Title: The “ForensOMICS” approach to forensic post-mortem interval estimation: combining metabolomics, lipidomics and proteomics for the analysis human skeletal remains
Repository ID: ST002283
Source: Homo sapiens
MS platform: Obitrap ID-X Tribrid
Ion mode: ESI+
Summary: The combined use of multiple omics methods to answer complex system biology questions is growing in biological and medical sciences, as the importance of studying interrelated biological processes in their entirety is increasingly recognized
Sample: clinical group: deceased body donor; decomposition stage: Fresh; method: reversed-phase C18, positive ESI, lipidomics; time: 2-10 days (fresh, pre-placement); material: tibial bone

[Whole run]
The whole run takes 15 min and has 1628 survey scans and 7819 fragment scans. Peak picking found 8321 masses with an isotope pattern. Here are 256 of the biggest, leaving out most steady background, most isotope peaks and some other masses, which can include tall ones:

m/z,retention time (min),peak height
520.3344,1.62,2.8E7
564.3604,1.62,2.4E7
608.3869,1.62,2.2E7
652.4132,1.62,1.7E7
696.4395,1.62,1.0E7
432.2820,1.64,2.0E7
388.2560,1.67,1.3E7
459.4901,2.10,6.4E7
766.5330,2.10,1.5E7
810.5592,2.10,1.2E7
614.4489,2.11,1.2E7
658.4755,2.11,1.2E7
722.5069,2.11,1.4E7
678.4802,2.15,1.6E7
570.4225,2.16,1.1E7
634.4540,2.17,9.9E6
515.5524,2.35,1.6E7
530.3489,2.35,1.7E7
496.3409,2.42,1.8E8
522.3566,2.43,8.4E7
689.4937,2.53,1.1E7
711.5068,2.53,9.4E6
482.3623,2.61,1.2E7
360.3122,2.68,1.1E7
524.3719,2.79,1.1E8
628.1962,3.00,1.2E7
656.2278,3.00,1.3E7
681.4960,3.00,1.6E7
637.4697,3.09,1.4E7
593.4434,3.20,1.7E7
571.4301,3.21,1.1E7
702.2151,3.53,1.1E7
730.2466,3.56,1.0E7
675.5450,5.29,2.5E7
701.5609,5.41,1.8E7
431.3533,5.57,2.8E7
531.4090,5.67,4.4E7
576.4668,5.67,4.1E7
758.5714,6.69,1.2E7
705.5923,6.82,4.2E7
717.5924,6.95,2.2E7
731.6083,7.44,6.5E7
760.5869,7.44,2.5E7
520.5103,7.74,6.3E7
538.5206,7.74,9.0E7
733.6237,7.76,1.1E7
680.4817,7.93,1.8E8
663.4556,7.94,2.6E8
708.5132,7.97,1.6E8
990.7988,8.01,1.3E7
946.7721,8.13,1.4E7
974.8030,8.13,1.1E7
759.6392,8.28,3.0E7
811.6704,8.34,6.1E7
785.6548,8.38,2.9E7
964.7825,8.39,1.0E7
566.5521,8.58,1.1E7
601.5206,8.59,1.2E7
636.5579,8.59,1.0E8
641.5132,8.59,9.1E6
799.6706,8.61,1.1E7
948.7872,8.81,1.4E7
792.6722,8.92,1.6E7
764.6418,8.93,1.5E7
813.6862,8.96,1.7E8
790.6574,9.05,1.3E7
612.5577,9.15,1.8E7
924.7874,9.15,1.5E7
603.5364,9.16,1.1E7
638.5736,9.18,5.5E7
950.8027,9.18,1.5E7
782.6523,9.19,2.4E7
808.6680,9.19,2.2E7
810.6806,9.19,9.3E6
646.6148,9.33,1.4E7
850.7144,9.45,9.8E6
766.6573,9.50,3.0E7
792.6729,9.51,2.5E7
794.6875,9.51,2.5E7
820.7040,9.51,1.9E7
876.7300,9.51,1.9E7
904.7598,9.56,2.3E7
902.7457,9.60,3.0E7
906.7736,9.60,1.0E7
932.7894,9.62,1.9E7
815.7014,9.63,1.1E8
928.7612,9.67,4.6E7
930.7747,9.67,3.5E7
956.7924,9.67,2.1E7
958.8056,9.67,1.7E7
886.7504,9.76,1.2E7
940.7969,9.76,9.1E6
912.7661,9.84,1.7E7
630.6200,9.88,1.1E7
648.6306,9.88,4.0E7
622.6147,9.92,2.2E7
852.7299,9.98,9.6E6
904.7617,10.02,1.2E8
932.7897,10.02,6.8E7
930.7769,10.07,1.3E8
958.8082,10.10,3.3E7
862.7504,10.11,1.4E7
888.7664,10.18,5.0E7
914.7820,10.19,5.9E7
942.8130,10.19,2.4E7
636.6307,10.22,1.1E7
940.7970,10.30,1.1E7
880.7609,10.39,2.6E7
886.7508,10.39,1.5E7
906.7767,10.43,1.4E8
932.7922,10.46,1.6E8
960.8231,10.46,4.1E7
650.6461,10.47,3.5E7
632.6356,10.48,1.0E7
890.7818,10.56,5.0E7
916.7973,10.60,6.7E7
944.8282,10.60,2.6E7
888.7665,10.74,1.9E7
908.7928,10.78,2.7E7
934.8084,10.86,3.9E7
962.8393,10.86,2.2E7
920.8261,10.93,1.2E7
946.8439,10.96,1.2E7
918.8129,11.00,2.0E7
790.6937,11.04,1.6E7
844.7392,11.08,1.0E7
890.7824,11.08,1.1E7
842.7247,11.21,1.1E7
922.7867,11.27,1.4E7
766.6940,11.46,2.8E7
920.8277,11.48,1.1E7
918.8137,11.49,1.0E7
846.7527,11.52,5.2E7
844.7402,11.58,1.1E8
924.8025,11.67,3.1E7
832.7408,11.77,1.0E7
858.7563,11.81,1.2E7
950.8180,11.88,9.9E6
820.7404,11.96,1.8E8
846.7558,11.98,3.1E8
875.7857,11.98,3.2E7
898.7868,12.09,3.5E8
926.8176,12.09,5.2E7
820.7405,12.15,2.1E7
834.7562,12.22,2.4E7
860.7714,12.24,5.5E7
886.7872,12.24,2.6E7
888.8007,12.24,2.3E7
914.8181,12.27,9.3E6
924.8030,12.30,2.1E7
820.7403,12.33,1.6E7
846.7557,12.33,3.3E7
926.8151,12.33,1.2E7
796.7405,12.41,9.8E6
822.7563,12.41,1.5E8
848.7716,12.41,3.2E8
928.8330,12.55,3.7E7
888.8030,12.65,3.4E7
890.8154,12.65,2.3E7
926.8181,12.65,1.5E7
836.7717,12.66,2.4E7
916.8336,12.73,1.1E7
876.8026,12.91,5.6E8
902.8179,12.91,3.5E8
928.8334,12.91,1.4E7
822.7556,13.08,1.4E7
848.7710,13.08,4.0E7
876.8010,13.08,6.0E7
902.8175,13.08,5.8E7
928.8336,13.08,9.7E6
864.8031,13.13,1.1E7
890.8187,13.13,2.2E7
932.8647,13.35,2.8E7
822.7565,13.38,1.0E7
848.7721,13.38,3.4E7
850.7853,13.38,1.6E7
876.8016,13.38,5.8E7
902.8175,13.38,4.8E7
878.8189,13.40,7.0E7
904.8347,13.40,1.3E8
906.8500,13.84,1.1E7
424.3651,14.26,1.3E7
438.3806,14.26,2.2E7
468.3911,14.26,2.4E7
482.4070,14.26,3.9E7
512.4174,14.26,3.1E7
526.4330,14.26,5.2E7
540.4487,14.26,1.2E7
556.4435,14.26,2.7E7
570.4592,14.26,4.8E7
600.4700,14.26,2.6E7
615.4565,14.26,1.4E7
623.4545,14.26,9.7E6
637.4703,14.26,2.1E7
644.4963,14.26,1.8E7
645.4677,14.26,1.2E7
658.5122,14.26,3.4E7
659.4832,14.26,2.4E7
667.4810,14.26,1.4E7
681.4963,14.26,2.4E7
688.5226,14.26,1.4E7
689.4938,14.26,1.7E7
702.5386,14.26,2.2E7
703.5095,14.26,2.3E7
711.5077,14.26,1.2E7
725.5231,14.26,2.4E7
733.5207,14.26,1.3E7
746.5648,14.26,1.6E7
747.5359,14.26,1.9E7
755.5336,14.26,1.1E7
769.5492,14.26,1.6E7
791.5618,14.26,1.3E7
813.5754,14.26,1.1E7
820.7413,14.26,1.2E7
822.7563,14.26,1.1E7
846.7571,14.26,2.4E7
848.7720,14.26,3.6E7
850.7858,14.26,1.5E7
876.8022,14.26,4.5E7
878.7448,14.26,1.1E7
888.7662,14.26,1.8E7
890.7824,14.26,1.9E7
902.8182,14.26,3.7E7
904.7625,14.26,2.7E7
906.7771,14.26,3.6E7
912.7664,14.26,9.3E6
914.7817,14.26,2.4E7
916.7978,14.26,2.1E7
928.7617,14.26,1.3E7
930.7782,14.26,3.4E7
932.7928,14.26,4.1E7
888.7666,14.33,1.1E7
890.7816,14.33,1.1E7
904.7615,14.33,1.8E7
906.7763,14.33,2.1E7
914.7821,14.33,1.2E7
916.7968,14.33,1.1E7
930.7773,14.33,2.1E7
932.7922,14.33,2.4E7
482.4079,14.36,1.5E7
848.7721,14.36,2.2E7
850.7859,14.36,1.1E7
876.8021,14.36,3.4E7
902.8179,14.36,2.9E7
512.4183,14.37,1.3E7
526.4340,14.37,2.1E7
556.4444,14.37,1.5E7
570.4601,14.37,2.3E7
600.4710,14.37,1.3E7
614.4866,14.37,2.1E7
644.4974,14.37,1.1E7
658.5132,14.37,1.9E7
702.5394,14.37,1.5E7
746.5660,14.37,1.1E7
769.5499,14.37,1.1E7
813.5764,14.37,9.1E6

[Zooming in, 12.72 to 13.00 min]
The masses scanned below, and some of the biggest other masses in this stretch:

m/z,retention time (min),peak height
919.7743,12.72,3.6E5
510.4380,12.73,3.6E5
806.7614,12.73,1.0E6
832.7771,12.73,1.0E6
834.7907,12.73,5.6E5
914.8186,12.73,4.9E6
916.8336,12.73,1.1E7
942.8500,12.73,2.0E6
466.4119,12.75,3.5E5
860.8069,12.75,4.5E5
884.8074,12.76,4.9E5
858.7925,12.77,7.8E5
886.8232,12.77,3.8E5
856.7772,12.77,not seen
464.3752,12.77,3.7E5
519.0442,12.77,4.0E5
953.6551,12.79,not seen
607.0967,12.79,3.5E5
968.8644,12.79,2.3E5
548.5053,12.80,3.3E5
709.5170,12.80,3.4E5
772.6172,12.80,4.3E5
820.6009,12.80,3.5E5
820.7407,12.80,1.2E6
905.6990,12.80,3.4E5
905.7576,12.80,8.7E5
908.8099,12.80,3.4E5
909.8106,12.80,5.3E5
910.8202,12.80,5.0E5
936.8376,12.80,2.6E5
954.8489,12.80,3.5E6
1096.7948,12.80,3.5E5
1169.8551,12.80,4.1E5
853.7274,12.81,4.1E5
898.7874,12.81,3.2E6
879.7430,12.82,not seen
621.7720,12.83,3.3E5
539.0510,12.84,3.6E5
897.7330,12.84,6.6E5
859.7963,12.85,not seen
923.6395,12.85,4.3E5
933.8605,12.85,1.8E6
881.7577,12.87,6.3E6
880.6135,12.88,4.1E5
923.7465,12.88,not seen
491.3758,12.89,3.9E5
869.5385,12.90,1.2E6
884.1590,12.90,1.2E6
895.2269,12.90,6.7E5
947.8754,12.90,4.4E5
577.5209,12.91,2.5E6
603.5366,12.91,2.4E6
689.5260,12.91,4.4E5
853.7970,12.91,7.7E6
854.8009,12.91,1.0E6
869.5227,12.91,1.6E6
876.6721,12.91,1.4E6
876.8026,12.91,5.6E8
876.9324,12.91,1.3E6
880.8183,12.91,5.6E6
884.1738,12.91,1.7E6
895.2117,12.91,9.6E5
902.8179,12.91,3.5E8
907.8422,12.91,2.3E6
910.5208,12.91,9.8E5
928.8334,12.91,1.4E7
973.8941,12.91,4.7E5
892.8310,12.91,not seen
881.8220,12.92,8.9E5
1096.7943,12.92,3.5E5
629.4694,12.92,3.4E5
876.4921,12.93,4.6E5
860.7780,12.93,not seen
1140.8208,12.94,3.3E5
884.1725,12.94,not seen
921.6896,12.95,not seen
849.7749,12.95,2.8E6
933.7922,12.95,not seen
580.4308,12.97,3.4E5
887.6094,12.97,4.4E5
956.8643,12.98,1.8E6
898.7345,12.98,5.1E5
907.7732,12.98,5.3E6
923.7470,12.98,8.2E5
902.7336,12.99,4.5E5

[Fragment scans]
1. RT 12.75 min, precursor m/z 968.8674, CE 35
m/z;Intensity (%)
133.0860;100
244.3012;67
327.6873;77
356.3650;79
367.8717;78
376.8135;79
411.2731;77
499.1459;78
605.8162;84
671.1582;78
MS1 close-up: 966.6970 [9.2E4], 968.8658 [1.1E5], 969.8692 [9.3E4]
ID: Ion formula probably C62H114NO6+.

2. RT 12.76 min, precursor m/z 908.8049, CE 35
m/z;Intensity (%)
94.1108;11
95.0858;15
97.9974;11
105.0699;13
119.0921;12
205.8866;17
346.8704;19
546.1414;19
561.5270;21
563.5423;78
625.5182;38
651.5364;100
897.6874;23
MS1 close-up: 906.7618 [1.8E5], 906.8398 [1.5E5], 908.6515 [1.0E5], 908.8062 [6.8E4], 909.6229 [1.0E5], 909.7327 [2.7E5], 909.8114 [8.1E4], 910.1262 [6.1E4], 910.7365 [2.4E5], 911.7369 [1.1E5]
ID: Ion formula probably C59H106NO5+. A better scan would help confirm this. The spectrum may be mixed.
Fragment ions:
- 651.5364 C43H71O4+
- 625.5182 C41H69O4+
- 561.5270 C40H67N+•
- 105.0699 C8H9+
- 95.0858 C7H11+

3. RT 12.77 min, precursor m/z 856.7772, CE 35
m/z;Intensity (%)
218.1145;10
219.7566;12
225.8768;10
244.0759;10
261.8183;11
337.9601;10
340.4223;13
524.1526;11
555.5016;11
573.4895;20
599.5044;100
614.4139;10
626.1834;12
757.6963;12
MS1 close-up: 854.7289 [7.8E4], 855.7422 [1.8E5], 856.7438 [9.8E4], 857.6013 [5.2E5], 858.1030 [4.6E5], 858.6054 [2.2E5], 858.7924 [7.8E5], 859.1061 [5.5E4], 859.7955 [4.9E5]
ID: Ion formula probably C55H102NO5+.
Fragment ions:
- 757.6963 C49H91NO4+•
- 599.5044 C39H67O4+
- 573.4895 C37H65O4+
- 555.5016 C37H65NO2+•

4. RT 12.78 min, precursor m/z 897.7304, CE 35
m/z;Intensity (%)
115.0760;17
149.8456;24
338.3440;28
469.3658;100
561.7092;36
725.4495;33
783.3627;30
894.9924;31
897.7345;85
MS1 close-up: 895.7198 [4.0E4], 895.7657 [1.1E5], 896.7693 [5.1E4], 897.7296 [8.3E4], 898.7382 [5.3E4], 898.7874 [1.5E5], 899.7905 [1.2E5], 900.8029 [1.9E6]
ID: Ion formula probably C55H102KO6+. This ion alone may not settle the call.

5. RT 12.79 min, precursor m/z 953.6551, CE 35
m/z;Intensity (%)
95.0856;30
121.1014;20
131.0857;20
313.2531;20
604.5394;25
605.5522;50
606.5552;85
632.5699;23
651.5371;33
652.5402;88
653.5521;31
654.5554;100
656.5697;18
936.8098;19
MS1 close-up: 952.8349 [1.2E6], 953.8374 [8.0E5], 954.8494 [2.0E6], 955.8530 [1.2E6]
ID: Fragments with one fitting formula: 131.0857 C10H11+, 121.1014 C9H13+, 95.0856 C7H11+. No confident formula. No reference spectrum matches.

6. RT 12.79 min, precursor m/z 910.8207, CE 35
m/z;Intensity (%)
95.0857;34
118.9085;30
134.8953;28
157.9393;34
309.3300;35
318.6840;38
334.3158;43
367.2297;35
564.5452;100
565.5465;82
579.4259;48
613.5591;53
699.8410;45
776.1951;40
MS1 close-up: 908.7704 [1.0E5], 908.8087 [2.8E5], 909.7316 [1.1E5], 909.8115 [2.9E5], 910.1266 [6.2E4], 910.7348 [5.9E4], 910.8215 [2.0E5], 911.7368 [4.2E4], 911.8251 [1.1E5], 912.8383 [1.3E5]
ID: Composition C59H108NO5+; not identified further. A better scan would help confirm this.

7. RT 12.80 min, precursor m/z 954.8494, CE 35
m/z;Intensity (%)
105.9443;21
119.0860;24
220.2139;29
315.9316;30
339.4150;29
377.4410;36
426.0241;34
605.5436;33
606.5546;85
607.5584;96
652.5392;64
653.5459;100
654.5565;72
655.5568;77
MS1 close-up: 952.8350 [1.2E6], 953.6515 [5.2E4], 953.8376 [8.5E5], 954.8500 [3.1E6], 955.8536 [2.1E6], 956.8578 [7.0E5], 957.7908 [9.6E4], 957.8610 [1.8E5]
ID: Composition C61H112NO6+; not identified further.

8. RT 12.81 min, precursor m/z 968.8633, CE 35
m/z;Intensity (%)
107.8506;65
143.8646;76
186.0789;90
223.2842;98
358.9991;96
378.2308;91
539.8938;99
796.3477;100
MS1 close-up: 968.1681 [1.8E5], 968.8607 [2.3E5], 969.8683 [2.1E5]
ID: Ion formula probably C62H114NO6+. A better scan would help confirm this. Some main peaks are unassigned, so the spectrum may be mixed.

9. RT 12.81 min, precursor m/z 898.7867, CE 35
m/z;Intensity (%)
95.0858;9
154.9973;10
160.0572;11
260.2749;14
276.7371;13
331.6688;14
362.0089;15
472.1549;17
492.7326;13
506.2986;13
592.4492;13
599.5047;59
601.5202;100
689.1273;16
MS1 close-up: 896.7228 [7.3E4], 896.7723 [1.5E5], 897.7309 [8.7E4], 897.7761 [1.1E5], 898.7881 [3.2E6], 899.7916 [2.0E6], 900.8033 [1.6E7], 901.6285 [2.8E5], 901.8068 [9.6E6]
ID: Ion formula probably C57H104NO6+.
Fragment ions:
- 601.5202 C39H69O4+
- 599.5047 C39H67O4+
- 95.0858 C7H11+

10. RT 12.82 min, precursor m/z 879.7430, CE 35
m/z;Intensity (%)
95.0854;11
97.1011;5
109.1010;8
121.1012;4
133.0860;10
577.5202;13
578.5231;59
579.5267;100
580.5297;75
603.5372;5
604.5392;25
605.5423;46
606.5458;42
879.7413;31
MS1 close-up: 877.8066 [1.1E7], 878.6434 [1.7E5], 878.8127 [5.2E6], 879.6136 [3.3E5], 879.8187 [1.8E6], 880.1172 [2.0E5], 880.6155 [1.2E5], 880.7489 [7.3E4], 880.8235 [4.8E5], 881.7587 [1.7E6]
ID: Composition C55H100NaO6+; not identified further. A better scan would help confirm this.

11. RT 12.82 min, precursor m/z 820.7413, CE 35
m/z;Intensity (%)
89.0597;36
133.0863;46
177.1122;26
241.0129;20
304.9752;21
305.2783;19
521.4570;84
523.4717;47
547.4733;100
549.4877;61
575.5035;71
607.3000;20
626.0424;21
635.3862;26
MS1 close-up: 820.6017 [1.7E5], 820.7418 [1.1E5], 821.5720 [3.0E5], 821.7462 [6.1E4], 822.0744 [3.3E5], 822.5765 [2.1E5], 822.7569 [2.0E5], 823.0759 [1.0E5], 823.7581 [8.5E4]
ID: Likely formula C51H94O6 ([M+NH4]+, ion C51H98NO6+). Likely class: Glycerolipids.
Fragment ions:
- 575.5035 C37H67O4+
- 549.4877 C35H65O4+
- 547.4733 C35H63O4+
- 523.4717 C33H63O4+
- 521.4570 C33H61O4+

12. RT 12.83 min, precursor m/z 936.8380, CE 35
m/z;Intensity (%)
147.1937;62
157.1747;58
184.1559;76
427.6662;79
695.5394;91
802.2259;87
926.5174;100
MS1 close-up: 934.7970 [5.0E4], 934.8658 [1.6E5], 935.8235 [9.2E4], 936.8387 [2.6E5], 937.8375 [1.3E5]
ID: Ion formula probably C61H110NO5+. A better scan would help confirm this. Some main peaks are unassigned, so the spectrum may be mixed.

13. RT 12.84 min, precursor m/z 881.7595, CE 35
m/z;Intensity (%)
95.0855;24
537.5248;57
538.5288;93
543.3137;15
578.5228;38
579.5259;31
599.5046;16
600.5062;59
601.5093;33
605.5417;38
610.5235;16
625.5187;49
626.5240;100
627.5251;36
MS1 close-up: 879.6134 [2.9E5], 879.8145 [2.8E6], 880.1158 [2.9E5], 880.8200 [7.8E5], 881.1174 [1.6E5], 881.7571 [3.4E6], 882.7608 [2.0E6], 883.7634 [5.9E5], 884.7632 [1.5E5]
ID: Comes out with scan 4, and together they fit one molecule, C55H102O6, as [M+K]+ there and [M+Na]+ here. So this ion is probably C55H102NaO6+.

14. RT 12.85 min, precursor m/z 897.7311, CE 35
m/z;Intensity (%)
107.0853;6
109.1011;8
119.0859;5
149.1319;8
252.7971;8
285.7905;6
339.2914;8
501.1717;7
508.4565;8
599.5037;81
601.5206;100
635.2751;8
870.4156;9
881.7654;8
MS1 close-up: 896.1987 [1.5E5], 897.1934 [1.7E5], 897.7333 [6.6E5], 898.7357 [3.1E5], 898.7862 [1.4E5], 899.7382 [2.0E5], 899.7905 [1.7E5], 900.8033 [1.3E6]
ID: Ion formula probably C55H102KO6+.
Fragment ions:
- 601.5206 C39H69O4+
- 599.5037 C39H67O4+
- 149.1319 C11H17+
- 119.0859 C9H11+
- 109.1011 C8H13+
- 107.0853 C8H11+

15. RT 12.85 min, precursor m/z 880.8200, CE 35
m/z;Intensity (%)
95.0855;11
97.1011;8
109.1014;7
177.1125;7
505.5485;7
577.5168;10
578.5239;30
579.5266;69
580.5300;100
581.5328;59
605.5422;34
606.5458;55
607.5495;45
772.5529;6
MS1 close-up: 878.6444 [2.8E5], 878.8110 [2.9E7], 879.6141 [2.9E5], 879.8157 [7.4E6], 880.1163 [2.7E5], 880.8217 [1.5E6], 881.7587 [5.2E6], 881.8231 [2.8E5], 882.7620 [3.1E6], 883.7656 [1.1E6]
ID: Fragments with one fitting formula: 109.1014 C8H13+, 97.1011 C7H13+, 95.0855 C7H11+. No confident formula. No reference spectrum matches.

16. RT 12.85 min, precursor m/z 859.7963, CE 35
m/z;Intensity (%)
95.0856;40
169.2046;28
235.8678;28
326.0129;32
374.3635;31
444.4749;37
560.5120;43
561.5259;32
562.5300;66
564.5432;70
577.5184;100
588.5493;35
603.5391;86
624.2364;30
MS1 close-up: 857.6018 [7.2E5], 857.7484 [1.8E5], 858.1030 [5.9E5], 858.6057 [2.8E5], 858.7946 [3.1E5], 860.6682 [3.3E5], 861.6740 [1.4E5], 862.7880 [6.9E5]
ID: Ion formula probably C55H104NO5+. The selected precursor is its M+1 isotope peak.

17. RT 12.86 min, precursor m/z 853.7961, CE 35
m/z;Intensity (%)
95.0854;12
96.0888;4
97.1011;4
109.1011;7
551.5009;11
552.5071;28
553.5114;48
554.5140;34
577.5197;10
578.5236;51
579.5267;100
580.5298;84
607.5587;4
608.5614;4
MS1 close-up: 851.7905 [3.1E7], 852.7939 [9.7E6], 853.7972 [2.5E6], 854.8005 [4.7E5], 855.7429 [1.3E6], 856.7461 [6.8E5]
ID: Composition C52H105N2O6+; not identified further. This ion alone may not settle the call.

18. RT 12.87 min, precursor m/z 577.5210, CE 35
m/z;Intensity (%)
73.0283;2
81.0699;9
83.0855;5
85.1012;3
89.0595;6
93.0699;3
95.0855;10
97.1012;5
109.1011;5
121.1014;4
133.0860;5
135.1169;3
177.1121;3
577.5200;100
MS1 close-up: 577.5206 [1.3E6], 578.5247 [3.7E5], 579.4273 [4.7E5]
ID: Likely formula C37H70O5 ([M+H-H2O]+, ion C37H69O4+). Likely class: Glycerolipids.
Fragment ions:
- 577.5200 precursor
- 135.1169 C10H15+
- 121.1014 C9H13+
- 109.1011 C8H13+
- 97.1012 C7H13+
- 95.0855 C7H11+
- 93.0699 C7H9+
- 85.1012 C6H13+
- 83.0855 C6H11+
- 81.0699 C6H9+
- 73.0283 C3H5O2+

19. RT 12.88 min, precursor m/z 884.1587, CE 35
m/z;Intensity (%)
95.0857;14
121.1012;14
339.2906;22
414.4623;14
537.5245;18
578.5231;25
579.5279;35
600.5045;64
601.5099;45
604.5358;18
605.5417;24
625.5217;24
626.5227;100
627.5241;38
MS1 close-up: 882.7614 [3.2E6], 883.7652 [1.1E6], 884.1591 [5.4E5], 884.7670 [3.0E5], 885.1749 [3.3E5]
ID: Fragments with one fitting formula: 121.1012 C9H13+, 95.0857 C7H11+. No confident formula. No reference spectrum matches. The spectrum may be mixed.

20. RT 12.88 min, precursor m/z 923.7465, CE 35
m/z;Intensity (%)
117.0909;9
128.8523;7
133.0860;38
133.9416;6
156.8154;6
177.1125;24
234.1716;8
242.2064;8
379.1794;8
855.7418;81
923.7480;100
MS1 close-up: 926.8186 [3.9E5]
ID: Ion formula probably C57H104KO6+.
Fragment ions:
- 923.7480 precursor
- 855.7418 C55H99O6+ loss of C2H5K
- 117.0909 C6H13O2+

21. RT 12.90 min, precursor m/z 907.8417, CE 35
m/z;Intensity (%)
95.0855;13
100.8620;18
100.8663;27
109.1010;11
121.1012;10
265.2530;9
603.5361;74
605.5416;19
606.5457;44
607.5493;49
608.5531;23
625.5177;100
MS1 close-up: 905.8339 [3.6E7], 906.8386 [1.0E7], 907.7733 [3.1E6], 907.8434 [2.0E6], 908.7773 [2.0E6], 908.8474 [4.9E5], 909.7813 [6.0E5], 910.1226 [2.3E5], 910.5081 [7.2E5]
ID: Ion formula probably C56H111N2O6+. This ion alone may not settle the call. The spectrum may be mixed.

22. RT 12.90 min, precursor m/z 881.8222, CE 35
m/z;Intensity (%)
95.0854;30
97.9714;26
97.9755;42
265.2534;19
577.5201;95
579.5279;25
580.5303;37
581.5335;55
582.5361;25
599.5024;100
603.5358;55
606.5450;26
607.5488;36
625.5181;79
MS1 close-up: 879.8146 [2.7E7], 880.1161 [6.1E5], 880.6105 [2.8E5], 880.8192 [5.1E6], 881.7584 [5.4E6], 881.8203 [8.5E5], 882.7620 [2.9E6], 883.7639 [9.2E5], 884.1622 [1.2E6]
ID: Fragments with one fitting formula: 95.0854 C7H11+. No confident formula. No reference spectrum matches. The spectrum may be mixed.

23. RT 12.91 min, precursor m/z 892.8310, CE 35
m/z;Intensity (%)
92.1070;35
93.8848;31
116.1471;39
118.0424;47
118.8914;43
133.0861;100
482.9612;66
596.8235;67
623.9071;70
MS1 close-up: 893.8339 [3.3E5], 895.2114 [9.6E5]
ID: Ion formula probably C56H110NO6+. A better scan would help confirm this.

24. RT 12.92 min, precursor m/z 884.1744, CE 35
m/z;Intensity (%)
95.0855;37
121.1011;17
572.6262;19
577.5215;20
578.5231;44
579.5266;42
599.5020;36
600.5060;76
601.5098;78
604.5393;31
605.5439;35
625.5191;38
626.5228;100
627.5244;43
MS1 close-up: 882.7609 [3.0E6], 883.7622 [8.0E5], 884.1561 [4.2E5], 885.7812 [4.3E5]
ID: Fragments with one fitting formula: 121.1011 C9H13+, 95.0855 C7H11+. No confident formula. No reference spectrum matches.

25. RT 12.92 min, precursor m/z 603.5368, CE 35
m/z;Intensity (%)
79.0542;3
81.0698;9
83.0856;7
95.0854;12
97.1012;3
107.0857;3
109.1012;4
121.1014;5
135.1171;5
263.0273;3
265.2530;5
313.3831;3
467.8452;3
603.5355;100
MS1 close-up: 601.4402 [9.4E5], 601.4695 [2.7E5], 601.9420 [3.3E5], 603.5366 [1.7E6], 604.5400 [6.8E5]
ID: Likely formula C39H72O5 ([M+H-H2O]+, ion C39H71O4+).
Fragment ions:
- 603.5355 precursor
- 265.2530 C18H33O+
- 135.1171 C10H15+
- 121.1014 C9H13+
- 109.1012 C8H13+
- 107.0857 C8H11+
- 97.1012 C7H13+
- 95.0854 C7H11+
- 83.0856 C6H11+
- 81.0698 C6H9+
- 79.0542 C6H7+

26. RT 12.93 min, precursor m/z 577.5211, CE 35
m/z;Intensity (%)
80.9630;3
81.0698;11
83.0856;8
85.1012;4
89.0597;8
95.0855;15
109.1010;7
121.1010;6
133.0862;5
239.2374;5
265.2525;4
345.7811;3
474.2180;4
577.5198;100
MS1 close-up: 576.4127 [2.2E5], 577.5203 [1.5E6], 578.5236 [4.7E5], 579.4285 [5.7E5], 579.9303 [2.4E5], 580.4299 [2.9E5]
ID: Likely formula C37H70O5 ([M+H-H2O]+, ion C37H69O4+). Likely class: Glycerolipids.
Fragment ions:
- 577.5198 precursor
- 265.2525 C18H33O+
- 239.2374 C16H31O+
- 121.1010 C9H13+
- 109.1010 C8H13+
- 95.0855 C7H11+
- 85.1012 C6H13+
- 83.0856 C6H11+
- 81.0698 C6H9+

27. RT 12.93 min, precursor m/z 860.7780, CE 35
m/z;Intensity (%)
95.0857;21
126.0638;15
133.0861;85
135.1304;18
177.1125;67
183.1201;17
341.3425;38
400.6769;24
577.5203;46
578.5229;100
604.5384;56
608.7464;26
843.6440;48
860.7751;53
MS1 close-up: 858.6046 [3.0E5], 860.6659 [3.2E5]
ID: Ion formula probably C55H103O6+. The selected precursor is its M+1 isotope peak.

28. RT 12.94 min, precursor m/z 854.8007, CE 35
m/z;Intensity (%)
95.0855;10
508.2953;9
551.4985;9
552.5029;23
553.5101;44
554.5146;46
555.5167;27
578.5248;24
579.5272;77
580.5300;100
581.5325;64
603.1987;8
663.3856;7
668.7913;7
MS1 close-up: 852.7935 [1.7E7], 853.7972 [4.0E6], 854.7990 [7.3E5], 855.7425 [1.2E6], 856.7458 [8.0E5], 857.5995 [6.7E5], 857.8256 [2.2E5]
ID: Fragments with one fitting formula: 95.0855 C7H11+. No confident formula. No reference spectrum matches.

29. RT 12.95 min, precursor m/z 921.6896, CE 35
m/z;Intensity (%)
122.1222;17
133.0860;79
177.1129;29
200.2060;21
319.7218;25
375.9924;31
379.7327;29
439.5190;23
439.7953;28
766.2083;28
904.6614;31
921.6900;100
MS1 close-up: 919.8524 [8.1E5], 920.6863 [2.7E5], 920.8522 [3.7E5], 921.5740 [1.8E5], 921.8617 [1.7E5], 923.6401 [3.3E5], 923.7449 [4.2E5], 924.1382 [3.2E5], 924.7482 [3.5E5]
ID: Mass differences fit NH3 to 904.6614. No confident formula. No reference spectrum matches.

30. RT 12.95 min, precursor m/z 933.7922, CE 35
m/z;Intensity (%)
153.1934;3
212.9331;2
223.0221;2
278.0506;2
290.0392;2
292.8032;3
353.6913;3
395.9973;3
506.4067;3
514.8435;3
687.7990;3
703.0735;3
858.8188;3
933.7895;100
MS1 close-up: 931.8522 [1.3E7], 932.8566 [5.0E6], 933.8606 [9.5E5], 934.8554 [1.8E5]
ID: Ion formula probably C61H105O6+. A better scan would help confirm this.

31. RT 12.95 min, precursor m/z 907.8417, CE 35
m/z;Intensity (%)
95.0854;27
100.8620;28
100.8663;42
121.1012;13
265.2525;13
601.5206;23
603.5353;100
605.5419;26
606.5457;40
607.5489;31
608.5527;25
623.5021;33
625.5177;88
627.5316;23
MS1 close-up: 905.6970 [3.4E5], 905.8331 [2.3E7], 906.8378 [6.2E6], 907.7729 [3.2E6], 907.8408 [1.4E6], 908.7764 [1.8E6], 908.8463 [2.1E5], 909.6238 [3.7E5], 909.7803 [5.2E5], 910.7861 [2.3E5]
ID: Ion formula probably C56H111N2O6+. This ion alone may not settle the call. The spectrum may be mixed.

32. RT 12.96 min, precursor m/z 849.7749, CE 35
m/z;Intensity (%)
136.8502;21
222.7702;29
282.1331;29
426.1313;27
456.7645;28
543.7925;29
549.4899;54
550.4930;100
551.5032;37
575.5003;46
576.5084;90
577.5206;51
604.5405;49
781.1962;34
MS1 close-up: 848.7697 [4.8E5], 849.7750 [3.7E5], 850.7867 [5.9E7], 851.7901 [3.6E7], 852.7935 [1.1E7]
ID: Ion formula probably C53H102NO6+. The selected precursor is its M+1 isotope peak.

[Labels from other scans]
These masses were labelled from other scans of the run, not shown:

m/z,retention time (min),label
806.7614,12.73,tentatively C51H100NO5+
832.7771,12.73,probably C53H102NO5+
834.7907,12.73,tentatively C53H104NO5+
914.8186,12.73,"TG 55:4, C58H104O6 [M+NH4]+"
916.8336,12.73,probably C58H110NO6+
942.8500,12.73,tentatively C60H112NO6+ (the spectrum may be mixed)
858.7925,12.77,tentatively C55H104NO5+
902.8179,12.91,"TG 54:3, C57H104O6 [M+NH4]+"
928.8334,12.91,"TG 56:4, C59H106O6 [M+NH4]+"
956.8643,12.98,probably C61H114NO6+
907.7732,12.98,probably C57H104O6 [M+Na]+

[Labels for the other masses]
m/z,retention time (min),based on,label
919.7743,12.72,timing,probably [M+Na]+ of the molecule that gives 914.8186 (TG 55:4)
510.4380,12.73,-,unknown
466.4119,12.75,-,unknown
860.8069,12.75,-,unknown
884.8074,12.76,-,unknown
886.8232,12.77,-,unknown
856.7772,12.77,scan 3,"tentatively C55H102NO5+ (not in the survey scan, so doubtful)"
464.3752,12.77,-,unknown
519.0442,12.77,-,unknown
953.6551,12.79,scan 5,unknown
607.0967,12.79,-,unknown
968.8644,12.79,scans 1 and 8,tentatively C62H114NO6+
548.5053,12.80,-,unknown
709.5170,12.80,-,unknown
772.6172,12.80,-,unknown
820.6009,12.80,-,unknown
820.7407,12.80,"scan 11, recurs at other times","probably C51H94O6 [M+NH4]+ (perhaps background, or a peak's tail)"
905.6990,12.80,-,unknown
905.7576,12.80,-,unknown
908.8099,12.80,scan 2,tentatively C59H106NO5+ (the spectrum may be mixed)
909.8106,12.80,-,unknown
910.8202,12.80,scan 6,probably C59H108NO5+
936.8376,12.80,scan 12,tentatively C61H110NO5+ (the spectrum may be mixed)
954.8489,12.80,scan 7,probably C61H112NO6+
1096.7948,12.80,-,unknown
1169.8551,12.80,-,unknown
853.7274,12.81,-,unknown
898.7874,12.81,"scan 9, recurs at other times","tentatively C57H104NO6+ (perhaps background, or a peak's tail)"
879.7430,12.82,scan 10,"probably C55H100NaO6+ (not in the survey scan, so doubtful)"
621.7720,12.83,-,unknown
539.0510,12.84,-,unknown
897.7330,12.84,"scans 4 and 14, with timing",probably [M+K]+ of the molecule that gives 881.7577 (C55H102O6)
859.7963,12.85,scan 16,"perhaps an isotope peak of C55H104NO5+ (not in the survey scan, so doubtful)"
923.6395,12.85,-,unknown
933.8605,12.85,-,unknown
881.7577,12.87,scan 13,"probably C55H102NaO6+, which with 876.8026 and 897.7330 fits [M+Na]+ of C55H102O6"
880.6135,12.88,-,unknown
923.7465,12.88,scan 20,"tentatively C57H104KO6+ (not in the survey scan, so doubtful)"
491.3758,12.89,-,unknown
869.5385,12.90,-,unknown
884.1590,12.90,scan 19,unknown
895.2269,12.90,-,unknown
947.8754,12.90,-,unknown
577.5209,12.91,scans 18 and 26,probably C37H70O5 [M+H-H2O]+
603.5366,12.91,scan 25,probably C39H72O5 [M+H-H2O]+
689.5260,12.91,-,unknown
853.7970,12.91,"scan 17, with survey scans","probably an isotope peak of 850.7869, and not the ion that its scan alone suggests"
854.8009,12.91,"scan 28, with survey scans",probably an isotope peak of 850.7869
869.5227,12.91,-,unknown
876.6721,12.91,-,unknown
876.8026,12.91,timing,probably [M+NH4]+ of the molecule that gives 881.7577 (C55H102O6)
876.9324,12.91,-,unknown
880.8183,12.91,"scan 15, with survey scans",probably an isotope peak of 876.8026
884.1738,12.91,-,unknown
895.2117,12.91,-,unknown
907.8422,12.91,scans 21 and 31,tentatively C56H111N2O6+ (the spectrum may be mixed)
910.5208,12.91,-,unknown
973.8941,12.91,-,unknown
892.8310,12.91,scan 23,"tentatively C56H110NO6+ (not in the survey scan, so doubtful)"
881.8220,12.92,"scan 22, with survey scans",probably an isotope peak of 876.8026
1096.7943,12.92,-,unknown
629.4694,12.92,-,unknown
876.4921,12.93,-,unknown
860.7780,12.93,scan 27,"perhaps an isotope peak of C55H103O6+ (not in the survey scan, so doubtful)"
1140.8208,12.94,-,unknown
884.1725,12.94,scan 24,unknown
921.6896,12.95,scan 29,unknown
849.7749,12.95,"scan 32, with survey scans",probably an isotope peak of 848.7712
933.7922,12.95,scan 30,"tentatively C61H105O6+ (not in the survey scan, so doubtful)"
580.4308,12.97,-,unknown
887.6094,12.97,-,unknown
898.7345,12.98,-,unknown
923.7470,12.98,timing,probably [M+K]+ of the molecule that gives 907.7732 (C57H104O6)
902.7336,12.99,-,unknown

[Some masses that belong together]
- At 12.73 min, 2 masses probably come from one molecule, TG 55:4 (C58H104O6): 914.8186 [M+NH4]+ and 919.7743 [M+Na]+.
- At 12.87 min, 3 masses probably come from one molecule, C55H102O6: 881.7577 [M+Na]+, 876.8026 [M+NH4]+ and 897.7330 [M+K]+.
- At 12.98 min, 2 masses probably come from one molecule, C57H104O6: 907.7732 [M+Na]+ and 923.7470 [M+K]+.